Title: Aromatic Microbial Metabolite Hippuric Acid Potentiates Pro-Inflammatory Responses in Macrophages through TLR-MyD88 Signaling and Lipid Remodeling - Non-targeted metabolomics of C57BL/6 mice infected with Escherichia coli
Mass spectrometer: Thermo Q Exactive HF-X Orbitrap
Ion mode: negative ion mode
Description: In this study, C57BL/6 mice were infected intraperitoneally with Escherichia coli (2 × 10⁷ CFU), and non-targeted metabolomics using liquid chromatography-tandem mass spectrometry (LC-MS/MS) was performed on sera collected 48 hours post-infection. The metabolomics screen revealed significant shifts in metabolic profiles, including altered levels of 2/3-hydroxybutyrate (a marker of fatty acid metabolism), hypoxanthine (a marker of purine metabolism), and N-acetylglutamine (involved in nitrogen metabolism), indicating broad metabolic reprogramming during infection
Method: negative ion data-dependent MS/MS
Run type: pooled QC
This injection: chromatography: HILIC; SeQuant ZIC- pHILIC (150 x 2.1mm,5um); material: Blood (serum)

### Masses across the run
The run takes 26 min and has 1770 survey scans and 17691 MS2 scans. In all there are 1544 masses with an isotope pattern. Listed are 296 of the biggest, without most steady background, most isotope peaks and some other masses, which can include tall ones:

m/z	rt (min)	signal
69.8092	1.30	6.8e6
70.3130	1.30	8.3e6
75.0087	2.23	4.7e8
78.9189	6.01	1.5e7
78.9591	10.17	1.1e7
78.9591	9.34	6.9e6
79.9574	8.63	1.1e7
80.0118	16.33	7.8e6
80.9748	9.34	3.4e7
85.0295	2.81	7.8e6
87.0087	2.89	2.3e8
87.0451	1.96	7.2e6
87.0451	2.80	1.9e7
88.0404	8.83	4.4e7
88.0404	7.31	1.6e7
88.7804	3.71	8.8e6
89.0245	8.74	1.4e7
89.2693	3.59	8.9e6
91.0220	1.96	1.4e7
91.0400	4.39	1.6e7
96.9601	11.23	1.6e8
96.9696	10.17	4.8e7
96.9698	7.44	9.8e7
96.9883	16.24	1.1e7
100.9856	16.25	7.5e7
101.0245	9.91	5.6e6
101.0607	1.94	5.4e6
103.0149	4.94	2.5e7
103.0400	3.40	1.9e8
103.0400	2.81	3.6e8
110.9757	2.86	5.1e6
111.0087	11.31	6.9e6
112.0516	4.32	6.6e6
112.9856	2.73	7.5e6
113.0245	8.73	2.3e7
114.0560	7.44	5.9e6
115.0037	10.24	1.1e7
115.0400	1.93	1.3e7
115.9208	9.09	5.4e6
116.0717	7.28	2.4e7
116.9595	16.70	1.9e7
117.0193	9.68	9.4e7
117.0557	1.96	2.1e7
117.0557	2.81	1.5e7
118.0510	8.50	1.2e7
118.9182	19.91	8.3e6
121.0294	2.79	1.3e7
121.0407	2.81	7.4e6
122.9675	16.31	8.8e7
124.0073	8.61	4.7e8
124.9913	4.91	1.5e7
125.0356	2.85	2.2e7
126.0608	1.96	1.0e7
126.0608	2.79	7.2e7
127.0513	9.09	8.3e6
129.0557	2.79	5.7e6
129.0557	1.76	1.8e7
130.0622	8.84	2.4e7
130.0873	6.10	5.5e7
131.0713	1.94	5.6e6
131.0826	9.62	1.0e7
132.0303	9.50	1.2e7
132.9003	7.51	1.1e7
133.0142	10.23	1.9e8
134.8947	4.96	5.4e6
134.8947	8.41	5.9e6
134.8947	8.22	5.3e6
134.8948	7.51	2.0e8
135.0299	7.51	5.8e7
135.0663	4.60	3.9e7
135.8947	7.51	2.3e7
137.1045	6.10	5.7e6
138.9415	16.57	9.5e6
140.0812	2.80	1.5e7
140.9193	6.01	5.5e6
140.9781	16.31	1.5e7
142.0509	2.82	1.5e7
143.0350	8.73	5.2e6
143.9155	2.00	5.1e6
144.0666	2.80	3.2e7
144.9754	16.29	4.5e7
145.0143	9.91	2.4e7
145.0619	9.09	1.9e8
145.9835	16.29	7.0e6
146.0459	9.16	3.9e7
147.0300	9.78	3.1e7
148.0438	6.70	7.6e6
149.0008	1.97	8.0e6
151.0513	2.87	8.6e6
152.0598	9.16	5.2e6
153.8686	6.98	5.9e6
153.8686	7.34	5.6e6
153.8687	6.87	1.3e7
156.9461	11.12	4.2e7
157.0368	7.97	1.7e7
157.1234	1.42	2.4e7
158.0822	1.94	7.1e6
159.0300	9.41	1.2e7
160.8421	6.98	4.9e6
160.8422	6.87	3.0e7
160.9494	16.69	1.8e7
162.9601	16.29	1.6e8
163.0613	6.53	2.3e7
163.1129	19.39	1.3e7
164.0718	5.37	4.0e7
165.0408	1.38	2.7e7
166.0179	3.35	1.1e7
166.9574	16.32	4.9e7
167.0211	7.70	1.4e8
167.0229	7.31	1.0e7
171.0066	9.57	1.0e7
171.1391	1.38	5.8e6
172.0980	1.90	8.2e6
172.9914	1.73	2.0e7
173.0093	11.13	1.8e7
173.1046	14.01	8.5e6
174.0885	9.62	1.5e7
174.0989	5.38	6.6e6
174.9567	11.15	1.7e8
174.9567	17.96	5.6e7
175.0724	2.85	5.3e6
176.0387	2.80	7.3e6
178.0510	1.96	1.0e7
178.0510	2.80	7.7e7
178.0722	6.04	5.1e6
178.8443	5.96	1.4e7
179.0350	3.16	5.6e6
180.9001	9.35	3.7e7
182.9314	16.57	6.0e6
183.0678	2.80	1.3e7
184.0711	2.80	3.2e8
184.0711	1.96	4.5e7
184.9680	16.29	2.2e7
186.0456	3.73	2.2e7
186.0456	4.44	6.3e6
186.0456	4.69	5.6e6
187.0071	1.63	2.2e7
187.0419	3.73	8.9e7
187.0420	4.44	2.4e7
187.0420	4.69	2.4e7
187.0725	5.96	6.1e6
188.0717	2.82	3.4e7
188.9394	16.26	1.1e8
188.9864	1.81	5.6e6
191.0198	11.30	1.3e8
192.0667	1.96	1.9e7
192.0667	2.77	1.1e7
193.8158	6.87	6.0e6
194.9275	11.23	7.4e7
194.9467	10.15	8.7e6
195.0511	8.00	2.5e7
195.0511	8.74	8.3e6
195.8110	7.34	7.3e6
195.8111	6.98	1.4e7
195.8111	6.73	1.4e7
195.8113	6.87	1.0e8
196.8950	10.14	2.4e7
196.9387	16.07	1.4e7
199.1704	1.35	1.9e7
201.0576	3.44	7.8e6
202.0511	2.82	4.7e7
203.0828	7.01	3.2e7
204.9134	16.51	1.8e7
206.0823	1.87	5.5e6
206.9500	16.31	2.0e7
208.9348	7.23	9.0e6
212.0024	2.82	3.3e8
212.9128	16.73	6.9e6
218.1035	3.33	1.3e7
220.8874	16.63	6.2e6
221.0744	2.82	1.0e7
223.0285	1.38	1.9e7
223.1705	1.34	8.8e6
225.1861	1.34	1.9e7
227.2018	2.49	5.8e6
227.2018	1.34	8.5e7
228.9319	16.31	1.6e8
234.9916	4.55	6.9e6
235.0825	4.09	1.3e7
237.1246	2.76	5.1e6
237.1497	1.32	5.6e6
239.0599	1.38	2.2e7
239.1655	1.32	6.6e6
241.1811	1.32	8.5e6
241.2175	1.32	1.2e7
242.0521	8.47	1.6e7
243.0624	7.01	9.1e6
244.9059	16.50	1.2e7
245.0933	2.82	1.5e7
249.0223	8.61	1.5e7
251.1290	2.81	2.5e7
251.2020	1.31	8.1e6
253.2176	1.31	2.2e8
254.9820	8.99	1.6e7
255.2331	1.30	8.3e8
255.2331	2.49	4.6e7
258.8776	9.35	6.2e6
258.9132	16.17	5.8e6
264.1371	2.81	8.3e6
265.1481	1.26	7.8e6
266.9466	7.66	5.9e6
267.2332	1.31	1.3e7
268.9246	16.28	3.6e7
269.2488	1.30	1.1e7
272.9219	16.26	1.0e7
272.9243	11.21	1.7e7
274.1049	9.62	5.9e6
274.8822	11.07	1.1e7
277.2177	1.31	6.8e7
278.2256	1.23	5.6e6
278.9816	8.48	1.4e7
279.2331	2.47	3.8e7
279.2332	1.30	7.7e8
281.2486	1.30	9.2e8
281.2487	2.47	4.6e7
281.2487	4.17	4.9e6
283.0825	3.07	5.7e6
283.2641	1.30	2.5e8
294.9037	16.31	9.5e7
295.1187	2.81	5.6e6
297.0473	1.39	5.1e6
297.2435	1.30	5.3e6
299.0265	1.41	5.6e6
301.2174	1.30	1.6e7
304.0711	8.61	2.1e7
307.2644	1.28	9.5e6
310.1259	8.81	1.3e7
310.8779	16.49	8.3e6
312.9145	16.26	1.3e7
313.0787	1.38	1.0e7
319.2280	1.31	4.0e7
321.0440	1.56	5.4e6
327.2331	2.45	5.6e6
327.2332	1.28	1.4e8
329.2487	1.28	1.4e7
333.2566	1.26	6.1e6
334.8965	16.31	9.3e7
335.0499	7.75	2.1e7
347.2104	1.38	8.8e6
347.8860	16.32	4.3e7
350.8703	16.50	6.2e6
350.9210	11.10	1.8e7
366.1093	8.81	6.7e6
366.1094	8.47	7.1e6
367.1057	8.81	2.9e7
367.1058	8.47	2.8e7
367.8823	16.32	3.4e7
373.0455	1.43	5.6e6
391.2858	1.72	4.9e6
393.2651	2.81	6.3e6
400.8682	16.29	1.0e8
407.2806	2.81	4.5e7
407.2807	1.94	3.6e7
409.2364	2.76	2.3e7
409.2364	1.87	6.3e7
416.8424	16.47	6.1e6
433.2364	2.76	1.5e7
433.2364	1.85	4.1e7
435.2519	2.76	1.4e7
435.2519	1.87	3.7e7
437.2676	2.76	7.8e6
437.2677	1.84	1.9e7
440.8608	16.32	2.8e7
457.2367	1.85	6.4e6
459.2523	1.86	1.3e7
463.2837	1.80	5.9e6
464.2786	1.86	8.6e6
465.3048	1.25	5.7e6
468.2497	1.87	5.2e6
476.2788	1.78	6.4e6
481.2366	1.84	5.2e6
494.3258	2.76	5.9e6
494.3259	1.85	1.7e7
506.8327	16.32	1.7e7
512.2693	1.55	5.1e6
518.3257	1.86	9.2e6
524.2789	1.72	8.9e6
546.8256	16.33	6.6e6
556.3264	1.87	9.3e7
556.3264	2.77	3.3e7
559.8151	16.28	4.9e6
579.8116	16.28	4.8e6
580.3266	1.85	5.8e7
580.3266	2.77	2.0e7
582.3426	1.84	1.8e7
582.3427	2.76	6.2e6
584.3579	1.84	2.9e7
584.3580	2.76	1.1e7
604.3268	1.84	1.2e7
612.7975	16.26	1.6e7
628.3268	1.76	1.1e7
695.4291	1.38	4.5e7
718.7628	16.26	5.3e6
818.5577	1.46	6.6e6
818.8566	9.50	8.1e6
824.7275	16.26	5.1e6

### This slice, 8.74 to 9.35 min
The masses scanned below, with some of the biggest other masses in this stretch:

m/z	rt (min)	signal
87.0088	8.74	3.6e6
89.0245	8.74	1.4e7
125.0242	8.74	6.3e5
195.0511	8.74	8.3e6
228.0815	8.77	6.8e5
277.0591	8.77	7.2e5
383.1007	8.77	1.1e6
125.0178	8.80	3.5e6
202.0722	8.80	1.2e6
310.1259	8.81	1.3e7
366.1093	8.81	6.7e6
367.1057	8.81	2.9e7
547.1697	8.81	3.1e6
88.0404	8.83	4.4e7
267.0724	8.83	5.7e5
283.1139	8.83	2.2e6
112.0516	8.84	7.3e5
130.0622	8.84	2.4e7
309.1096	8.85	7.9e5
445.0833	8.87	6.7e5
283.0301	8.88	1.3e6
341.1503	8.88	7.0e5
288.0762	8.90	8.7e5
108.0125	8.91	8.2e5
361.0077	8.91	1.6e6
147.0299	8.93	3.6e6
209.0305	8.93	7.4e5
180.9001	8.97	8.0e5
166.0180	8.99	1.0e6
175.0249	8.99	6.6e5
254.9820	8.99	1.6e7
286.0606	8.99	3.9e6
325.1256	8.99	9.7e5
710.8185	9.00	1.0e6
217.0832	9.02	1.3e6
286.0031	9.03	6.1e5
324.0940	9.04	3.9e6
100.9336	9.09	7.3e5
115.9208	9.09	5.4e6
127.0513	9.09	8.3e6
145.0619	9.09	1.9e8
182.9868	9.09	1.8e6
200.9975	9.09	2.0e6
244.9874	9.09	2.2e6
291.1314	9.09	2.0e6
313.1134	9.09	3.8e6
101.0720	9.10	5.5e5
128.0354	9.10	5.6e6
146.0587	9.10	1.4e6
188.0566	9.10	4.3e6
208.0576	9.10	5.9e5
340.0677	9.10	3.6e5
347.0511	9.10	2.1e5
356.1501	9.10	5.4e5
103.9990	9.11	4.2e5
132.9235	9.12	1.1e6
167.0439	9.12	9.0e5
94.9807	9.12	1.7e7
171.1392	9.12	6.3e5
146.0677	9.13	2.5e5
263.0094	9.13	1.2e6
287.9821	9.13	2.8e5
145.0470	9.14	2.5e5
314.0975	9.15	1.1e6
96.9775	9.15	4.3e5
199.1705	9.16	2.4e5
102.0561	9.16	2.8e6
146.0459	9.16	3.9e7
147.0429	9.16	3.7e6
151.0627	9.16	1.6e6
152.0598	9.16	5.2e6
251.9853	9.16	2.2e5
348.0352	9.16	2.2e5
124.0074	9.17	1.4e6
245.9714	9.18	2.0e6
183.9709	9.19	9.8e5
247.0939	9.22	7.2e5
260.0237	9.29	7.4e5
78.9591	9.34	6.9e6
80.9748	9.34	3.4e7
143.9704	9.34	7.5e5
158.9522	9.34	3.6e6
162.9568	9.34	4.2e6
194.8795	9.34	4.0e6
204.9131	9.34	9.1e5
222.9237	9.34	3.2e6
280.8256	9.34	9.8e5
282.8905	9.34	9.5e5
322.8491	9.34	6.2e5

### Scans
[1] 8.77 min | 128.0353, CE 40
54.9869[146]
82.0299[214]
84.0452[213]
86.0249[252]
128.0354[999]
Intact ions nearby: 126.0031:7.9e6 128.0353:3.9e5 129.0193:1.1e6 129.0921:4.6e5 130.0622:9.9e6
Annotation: The ion is C5H6NO3-.
Peaks:
128.0354 = C5H6NO3- precursor
86.0249 = C3H4NO2- (loss of C2H2O)
84.0452 = C4H6NO- (loss of CO2)
82.0299 = C4H4NO- (loss of CH2O2)

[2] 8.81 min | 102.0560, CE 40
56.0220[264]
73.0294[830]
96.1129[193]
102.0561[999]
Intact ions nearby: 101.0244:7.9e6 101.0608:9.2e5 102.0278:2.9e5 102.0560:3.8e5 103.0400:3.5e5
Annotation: Likely formula C4H9NO2 ([M-H]-, ion C4H8NO2-).
Peaks:
102.0561 = C4H8NO2- precursor
73.0294 = C3H5O2- (loss of CH3N)
Chance of each structure for C4H9NO2 [M-H]-:
3-aminoisobutanoic acid, CC(CN)C(=O)O 14%
none of these 86%

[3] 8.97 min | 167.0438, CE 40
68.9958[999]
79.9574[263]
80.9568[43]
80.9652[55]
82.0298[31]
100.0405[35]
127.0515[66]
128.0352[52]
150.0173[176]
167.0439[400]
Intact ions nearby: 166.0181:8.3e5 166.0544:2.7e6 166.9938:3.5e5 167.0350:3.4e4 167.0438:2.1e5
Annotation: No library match. No formula scored well. The spectrum may be mixed.

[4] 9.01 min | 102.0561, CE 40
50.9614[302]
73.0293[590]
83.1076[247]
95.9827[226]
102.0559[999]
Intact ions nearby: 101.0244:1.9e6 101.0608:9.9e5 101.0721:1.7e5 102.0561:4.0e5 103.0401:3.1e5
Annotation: The ion is C4H8NO2-. May be an in-source fragment.

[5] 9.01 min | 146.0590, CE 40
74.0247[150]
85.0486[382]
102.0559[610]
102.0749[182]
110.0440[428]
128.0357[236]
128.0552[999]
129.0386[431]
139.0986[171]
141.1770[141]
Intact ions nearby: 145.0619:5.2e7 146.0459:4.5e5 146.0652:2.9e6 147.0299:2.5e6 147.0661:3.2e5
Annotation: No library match. No formula scored well. The spectrum may be mixed.

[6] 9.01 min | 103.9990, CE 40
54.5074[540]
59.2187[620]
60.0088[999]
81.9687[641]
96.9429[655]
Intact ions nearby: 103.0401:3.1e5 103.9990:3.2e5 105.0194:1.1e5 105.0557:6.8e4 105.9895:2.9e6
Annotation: Likely formula C2H3NO4 ([M-H]-, ion C2H2NO4-). Some main peaks are unassigned, so the spectrum may be mixed.

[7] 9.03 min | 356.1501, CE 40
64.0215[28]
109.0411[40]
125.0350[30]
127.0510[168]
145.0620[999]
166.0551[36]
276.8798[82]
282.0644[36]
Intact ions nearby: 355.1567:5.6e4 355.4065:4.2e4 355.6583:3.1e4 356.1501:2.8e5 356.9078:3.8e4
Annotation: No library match. Ranked ion formulas (unconfirmed): C12H26N3O7S- 0.10.

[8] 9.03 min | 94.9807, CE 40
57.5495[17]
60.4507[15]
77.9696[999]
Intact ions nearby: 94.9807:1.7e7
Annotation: The ion is CH3O3S-. May be an in-source fragment. Some main peaks are unassigned, so the spectrum may be mixed.

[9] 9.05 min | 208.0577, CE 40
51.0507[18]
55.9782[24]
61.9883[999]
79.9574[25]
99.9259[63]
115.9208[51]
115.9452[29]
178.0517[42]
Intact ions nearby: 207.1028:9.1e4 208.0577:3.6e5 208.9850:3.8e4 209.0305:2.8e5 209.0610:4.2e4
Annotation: Tentative composition C5H10N3O6-.

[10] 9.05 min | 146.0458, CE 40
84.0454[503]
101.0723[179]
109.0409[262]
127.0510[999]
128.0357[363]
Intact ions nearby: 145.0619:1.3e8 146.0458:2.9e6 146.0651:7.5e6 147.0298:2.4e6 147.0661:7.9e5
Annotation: The ion is C5H8NO4-. Some main peaks are unassigned, so the spectrum may be mixed. The spectrum may be mixed.

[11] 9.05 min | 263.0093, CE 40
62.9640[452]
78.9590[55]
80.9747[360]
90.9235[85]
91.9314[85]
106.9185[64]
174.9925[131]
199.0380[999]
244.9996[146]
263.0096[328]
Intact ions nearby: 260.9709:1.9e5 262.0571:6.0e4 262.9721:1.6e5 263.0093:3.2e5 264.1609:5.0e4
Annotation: Tentative composition C5H13O8P2-.
Peaks:
263.0096 = C5H13O8P2- precursor
244.9996 = C5H11O7P2- (loss of H2O)
174.9925 = C2H9O5P2- (loss of C3H4O3)
80.9747 = H2O3P- (loss of C5H11O5P)
78.9590 = O3P- (loss of C5H13O5P)

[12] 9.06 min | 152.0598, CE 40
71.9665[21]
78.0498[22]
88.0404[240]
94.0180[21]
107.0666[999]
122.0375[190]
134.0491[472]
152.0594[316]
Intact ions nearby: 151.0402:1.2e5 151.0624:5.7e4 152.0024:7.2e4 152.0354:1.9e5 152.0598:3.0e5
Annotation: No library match. No formula scored well. Mass differences fit H2O to 134.0491.

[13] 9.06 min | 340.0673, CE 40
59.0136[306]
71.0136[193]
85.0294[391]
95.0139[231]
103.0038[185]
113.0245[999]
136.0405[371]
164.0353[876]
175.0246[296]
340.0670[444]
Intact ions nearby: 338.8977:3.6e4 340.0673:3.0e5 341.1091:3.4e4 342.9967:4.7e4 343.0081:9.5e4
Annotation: The ion is C14H14NO9-.
Peaks:
340.0670 = C14H14NO9- precursor
175.0246 = C6H7O6- (loss of C8H7NO3)
164.0353 = C8H6NO3- (loss of C6H8O6)
136.0405 = C7H6NO2-
113.0245 = C5H5O3-
103.0038 = C3H3O4-
95.0139 = C5H3O2-
85.0294 = C4H5O2-
71.0136 = C3H3O2-
59.0136 = C2H3O2-

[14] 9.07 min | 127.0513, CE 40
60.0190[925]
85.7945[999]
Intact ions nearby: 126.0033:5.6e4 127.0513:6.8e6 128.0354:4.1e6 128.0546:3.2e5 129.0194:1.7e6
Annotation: The ion is C5H7N2O2-. Another ion of the same compound would help confirm this. Some main peaks are unassigned, so the spectrum may be mixed.

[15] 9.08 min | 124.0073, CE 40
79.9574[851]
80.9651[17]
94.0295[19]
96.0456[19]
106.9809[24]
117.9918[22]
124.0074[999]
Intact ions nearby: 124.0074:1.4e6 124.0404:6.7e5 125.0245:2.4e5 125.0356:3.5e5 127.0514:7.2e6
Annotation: Best structure, with high confidence: Taurine, NCCS(=O)(=O)O (C2H7NO3S, [M-H]-). Class: Organic sulfonic acids and derivatives.
Chance of each structure for C2H7NO3S [M-H]-:
Taurine, NCCS(=O)(=O)O 97%
none of these 3%

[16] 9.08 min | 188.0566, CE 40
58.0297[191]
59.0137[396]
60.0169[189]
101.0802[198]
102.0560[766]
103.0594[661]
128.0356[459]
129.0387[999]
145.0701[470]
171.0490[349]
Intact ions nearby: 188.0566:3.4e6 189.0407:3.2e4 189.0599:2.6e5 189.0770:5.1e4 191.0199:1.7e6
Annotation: The ion is C7H10NO5-. Some main peaks are unassigned, so the spectrum may be mixed.

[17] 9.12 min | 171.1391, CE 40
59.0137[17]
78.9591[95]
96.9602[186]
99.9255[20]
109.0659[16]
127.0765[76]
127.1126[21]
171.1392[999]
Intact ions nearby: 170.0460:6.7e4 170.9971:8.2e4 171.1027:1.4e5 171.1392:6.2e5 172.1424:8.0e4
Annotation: Likely formula C10H20O2 ([M-H]-, ion C10H19O2-).

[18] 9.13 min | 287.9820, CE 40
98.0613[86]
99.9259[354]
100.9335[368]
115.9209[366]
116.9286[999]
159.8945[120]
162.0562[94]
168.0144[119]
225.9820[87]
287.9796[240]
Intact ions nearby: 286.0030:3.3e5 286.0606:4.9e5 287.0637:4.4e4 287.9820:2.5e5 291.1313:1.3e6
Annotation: Reads as inorganic or metal-containing ion.

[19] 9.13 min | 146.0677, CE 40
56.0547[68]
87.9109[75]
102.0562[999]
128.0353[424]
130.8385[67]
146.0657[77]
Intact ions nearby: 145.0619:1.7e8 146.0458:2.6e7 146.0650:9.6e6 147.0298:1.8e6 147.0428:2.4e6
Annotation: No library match. No formula scored well. The spectrum may be mixed.

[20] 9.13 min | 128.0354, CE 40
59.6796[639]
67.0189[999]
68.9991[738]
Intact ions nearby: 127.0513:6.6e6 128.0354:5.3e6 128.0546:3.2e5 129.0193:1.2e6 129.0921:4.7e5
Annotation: Elutes with scan 16, whose fragments include this mass, so it may be a piece formed before the scan. Without that clue: The ion is C5H6NO3-. May be an in-source fragment.
Peaks:
68.9991 = C3HO2- (loss of C2H5NO)
67.0189 = C4H3O- (loss of CH3NO2)

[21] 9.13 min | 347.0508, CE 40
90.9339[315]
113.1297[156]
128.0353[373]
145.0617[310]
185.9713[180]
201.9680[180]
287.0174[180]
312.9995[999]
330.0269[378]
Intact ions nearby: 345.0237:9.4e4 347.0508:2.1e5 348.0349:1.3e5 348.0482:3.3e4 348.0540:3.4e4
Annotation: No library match. No formula scored well.

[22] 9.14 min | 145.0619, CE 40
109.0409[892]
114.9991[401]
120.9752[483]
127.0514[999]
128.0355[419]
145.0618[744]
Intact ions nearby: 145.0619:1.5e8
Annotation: Likely formula C5H10N2O3 ([M-H]-, ion C5H9N2O3-).
Peaks:
145.0618 = C5H9N2O3- precursor
128.0355 = C5H6NO3- (loss of NH3)
127.0514 = C5H7N2O2- (loss of H2O)
109.0409 = C5H5N2O- (loss of 2 H2O)
Chance of each structure for C5H10N2O3 [M-H]-:
Glutamine, NC(=O)CCC(N)C(=O)O 42%
Ala-gly, CC(N)C(=O)NCC(=O)O 14%
none of these 44%

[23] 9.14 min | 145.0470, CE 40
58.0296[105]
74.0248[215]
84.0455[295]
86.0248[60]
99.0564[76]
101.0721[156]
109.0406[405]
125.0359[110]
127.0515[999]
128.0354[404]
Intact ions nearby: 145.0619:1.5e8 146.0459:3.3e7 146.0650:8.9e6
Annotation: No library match. No formula scored well. The spectrum may be mixed.

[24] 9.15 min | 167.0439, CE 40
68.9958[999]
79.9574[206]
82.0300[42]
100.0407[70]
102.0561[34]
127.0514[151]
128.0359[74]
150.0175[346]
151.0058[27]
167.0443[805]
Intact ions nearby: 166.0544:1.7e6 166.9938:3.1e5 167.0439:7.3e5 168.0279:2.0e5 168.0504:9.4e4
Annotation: Elutes with scan 22, and the two masses fit one molecule, C5H10N2O3, as [M-H]- there and [M+Na-2H]- here. The ion is then C5H8N2NaO3-.
Peaks:
167.0443 = C5H8N2NaO3- precursor
150.0175 = C5H5NNaO3- (loss of NH3)
128.0359 = C5H6NO3- (loss of H2NNa)
127.0514 = C5H7N2O2- (loss of HNaO)
100.0407 = C4H6NO2- (loss of CH2NNaO)
82.0300 = C4H4NO- (loss of CH4NNaO2)
68.9958 = CH2NaO2- (loss of C4H6N2O)

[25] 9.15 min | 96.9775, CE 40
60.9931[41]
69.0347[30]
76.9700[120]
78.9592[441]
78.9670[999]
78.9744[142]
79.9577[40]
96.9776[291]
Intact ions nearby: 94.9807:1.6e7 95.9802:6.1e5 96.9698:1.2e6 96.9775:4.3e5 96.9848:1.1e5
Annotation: Reads as inorganic or metal-containing ion. The spectrum may be mixed.

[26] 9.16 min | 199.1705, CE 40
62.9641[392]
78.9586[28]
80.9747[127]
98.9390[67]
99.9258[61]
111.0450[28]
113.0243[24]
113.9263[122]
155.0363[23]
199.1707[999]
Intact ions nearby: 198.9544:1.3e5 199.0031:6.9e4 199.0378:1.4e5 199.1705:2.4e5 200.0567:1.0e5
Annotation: The ion is C12H23O2-. The spectrum may be mixed.

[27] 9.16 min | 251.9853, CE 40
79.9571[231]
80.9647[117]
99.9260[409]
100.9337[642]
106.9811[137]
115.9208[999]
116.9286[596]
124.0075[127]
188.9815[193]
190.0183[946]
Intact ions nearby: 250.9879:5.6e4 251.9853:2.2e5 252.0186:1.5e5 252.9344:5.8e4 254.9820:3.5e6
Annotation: Reads as inorganic or metal-containing ion.

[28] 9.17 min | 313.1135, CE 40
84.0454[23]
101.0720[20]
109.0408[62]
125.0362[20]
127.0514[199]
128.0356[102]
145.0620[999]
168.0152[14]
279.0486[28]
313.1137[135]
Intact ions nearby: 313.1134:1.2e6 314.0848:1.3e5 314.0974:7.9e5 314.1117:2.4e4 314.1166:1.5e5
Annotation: Elutes with scan 22, and the two masses fit one molecule, C5H10N2O3, as [M-H]- there and [2M+Na-2H]- here. Going by this scan only: Tentative composition C12H17N4O6-.
Peaks:
313.1137 = C12H17N4O6- precursor
145.0620 = C5H9N2O3- (loss of C7H8N2O3)
128.0356 = C5H6NO3- (loss of C7H11N3O3)
127.0514 = C5H7N2O2- (loss of C7H10N2O4)
109.0408 = C5H5N2O-

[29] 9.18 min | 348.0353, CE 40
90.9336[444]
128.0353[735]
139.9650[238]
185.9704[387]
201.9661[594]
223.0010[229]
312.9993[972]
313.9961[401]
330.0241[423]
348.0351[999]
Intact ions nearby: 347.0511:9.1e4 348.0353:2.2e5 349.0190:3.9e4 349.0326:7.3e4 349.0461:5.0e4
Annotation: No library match. No formula scored well. Mass differences fit H2O to 330.0241.

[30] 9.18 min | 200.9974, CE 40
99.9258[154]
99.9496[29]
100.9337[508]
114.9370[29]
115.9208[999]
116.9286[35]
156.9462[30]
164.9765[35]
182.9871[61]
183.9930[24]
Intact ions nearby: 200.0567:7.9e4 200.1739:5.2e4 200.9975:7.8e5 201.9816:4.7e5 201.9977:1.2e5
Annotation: Reads as inorganic or metal-containing ion.

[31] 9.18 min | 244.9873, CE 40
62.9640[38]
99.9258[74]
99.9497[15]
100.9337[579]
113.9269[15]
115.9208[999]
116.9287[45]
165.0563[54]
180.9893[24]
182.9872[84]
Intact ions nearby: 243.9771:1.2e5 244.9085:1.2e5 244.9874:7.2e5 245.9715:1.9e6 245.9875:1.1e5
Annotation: Reads as inorganic or metal-containing ion.

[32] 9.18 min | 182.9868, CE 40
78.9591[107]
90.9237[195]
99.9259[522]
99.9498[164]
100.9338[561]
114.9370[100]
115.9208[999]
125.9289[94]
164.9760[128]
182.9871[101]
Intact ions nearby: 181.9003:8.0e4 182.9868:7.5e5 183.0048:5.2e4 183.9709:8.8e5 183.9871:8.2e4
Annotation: Reads as inorganic or metal-containing ion.

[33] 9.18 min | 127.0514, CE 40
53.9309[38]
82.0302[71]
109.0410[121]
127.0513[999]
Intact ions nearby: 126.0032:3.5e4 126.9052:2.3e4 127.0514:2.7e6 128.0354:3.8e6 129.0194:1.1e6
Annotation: Elutes with scan 22, which has this ion among its fragments, so it may be a piece formed before the scan. From this scan alone: Likely formula C5H8N2O2 ([M-H]-, ion C5H7N2O2-).
Peaks:
127.0513 = C5H7N2O2- precursor
109.0410 = C5H5N2O- (loss of H2O)
82.0302 = C4H4NO- (loss of CH3NO)
Chance of each structure for C5H8N2O2 [M-H]-:
Pyroglutamic acid amide, NC(=O)C1CCC(=O)N1 41%
2-hydroxy-5-methyl-2,3-dihydro-1H-pyrimidin-4-one, CC1=CNC(O)NC1=O 12%
5-hydroxy-1,3,4,5-tetrahydro-1,3-diazepin-2-one, O=C1NC=CC(O)CN1 3%
none of these 44%

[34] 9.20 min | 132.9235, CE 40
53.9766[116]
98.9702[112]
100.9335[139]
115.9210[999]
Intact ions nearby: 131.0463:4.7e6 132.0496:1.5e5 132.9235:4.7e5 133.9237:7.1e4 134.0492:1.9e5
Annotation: Reads as inorganic or metal-containing ion.

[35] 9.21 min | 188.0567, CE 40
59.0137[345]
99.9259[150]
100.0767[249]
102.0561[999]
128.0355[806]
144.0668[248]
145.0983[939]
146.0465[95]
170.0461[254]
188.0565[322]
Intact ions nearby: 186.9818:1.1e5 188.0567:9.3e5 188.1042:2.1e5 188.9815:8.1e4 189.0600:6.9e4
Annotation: The ion is C7H10NO5-.
Peaks:
188.0565 = C7H10NO5- precursor
170.0461 = C7H8NO4- (loss of H2O)
146.0465 = C5H8NO4- (loss of C2H2O)
144.0668 = C6H10NO3- (loss of CO2)
128.0355 = C5H6NO3- (loss of C2H4O2)
102.0561 = C4H8NO2- (loss of C3H2O3)
100.0767 = C5H10NO- (loss of C2O4)
59.0137 = C2H3O2- (loss of C5H7NO3)

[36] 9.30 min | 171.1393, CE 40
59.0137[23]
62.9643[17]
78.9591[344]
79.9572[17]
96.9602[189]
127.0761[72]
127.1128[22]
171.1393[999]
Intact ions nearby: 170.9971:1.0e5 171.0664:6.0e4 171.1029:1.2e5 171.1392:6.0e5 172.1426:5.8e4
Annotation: Tentative composition C10H19O2-. This scan alone may not settle the call.

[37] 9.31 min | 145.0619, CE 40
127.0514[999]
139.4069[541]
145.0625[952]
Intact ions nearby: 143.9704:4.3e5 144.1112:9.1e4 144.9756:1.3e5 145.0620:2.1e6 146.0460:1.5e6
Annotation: Likely formula C5H10N2O3 ([M-H]-, ion C5H9N2O3-). This scan alone may not settle the call.
Peaks:
145.0625 = C5H9N2O3- precursor
127.0514 = C5H7N2O2- (loss of H2O)
Chance of each structure for C5H10N2O3 [M-H]-:
Glutamine, NC(=O)CCC(N)C(=O)O 28%
none of these 72%

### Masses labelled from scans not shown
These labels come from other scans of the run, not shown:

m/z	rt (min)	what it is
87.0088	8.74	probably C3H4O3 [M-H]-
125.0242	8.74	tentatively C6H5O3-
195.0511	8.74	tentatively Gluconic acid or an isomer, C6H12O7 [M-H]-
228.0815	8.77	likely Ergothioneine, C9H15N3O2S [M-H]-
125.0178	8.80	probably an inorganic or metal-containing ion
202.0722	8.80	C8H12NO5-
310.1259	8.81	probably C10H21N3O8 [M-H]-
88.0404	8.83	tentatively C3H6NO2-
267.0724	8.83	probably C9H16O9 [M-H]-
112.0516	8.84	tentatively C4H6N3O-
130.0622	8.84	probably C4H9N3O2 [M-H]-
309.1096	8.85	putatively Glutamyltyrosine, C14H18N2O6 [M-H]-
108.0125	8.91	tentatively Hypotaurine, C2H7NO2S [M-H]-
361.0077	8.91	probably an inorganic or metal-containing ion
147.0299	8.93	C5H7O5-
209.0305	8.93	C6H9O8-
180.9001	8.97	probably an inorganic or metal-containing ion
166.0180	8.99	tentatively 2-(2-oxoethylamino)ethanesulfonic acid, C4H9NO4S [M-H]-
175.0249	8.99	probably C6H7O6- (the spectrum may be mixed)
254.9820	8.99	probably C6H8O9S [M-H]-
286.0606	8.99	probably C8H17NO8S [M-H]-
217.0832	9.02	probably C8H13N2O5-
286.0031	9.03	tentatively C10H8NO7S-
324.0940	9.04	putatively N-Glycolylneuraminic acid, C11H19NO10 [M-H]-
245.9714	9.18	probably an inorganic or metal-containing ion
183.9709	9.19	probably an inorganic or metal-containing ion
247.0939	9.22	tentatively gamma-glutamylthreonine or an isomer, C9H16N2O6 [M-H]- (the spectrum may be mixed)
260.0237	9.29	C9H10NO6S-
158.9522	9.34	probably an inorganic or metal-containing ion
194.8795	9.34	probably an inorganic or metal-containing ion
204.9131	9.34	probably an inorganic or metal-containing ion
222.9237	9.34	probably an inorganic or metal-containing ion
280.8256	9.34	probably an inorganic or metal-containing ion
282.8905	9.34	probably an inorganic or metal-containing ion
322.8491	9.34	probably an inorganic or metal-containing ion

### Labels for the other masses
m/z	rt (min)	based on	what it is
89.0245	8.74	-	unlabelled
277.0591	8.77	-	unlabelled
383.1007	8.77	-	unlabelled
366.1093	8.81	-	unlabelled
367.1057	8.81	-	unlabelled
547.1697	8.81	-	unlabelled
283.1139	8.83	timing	probably [2M+Na-2H]- of the molecule that gives 130.0622 (C4H9N3O2)
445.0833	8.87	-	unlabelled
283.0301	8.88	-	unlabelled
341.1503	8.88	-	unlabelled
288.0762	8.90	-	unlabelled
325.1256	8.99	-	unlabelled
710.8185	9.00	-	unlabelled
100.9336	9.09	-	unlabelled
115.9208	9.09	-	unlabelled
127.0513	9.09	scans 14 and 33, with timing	C5H7N2O2-, probably an in-source fragment of the molecule that gives 145.0619 (C5H10N2O3)
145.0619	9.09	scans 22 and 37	probably C5H10N2O3 [M-H]-
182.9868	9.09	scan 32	probably an inorganic or metal-containing ion
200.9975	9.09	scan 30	probably an inorganic or metal-containing ion
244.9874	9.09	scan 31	probably an inorganic or metal-containing ion
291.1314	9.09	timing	probably [2M-H]- of the molecule that gives 145.0619 (C5H10N2O3)
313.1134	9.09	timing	probably [2M+Na-2H]- of the molecule that gives 145.0619 (C5H10N2O3)
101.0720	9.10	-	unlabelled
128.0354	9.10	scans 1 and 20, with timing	C5H6NO3-, probably an in-source fragment of the molecule that gives 145.0619 (C5H10N2O3)
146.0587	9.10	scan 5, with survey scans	probably an isotope peak of 145.0619
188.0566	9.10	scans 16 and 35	probably C7H10NO5- (the spectrum may be mixed)
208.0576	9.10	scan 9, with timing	probably [M+NO3]- of the molecule that gives 145.0619 (C5H10N2O3)
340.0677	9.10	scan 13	C14H14NO9-
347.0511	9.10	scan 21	unlabelled
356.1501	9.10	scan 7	unlabelled
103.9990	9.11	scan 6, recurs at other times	probably C2H3NO4 [M-H]- (the spectrum may be mixed) (perhaps background, or a peak's tail)
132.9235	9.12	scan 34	probably an inorganic or metal-containing ion
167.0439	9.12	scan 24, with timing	probably [M+Na-2H]- of the molecule that gives 145.0619 (C5H10N2O3)
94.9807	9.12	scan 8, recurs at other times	probably CH3O3S- (the spectrum may be mixed) (perhaps background, or a peak's tail)
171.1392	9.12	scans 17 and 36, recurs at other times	probably C10H20O2 [M-H]- (perhaps background, or a peak's tail)
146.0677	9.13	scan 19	unlabelled
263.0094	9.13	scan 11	tentatively C5H13O8P2-
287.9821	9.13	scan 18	probably an inorganic or metal-containing ion
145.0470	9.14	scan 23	unlabelled
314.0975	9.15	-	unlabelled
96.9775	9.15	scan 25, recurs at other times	probably an inorganic or metal-containing ion (perhaps background, or a peak's tail)
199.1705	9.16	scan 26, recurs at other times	probably C12H23O2- (the spectrum may be mixed) (perhaps background, or a peak's tail)
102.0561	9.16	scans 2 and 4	probably C4H9NO2 [M-H]-
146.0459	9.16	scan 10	probably C5H8NO4- (the spectrum may be mixed)
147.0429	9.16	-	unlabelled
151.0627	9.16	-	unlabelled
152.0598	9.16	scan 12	unlabelled
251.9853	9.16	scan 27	probably an inorganic or metal-containing ion
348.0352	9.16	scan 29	unlabelled
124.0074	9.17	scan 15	Taurine, C2H7NO3S [M-H]-
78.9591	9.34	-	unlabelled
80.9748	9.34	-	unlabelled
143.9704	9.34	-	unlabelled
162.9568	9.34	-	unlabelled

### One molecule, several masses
- At 8.84 min, 2 masses probably come from one molecule, C4H9N3O2: 130.0622 [M-H]- and 283.1139 [2M+Na-2H]-.
- At 9.09 min, 7 masses probably come from one molecule, C5H10N2O3: 145.0619 [M-H]-, 208.0576 [M+NO3]-, 167.0439 [M+Na-2H]-, 291.1314 [2M-H]-, 313.1134 [2M+Na-2H]-, 127.0513 fragment and 128.0354 fragment.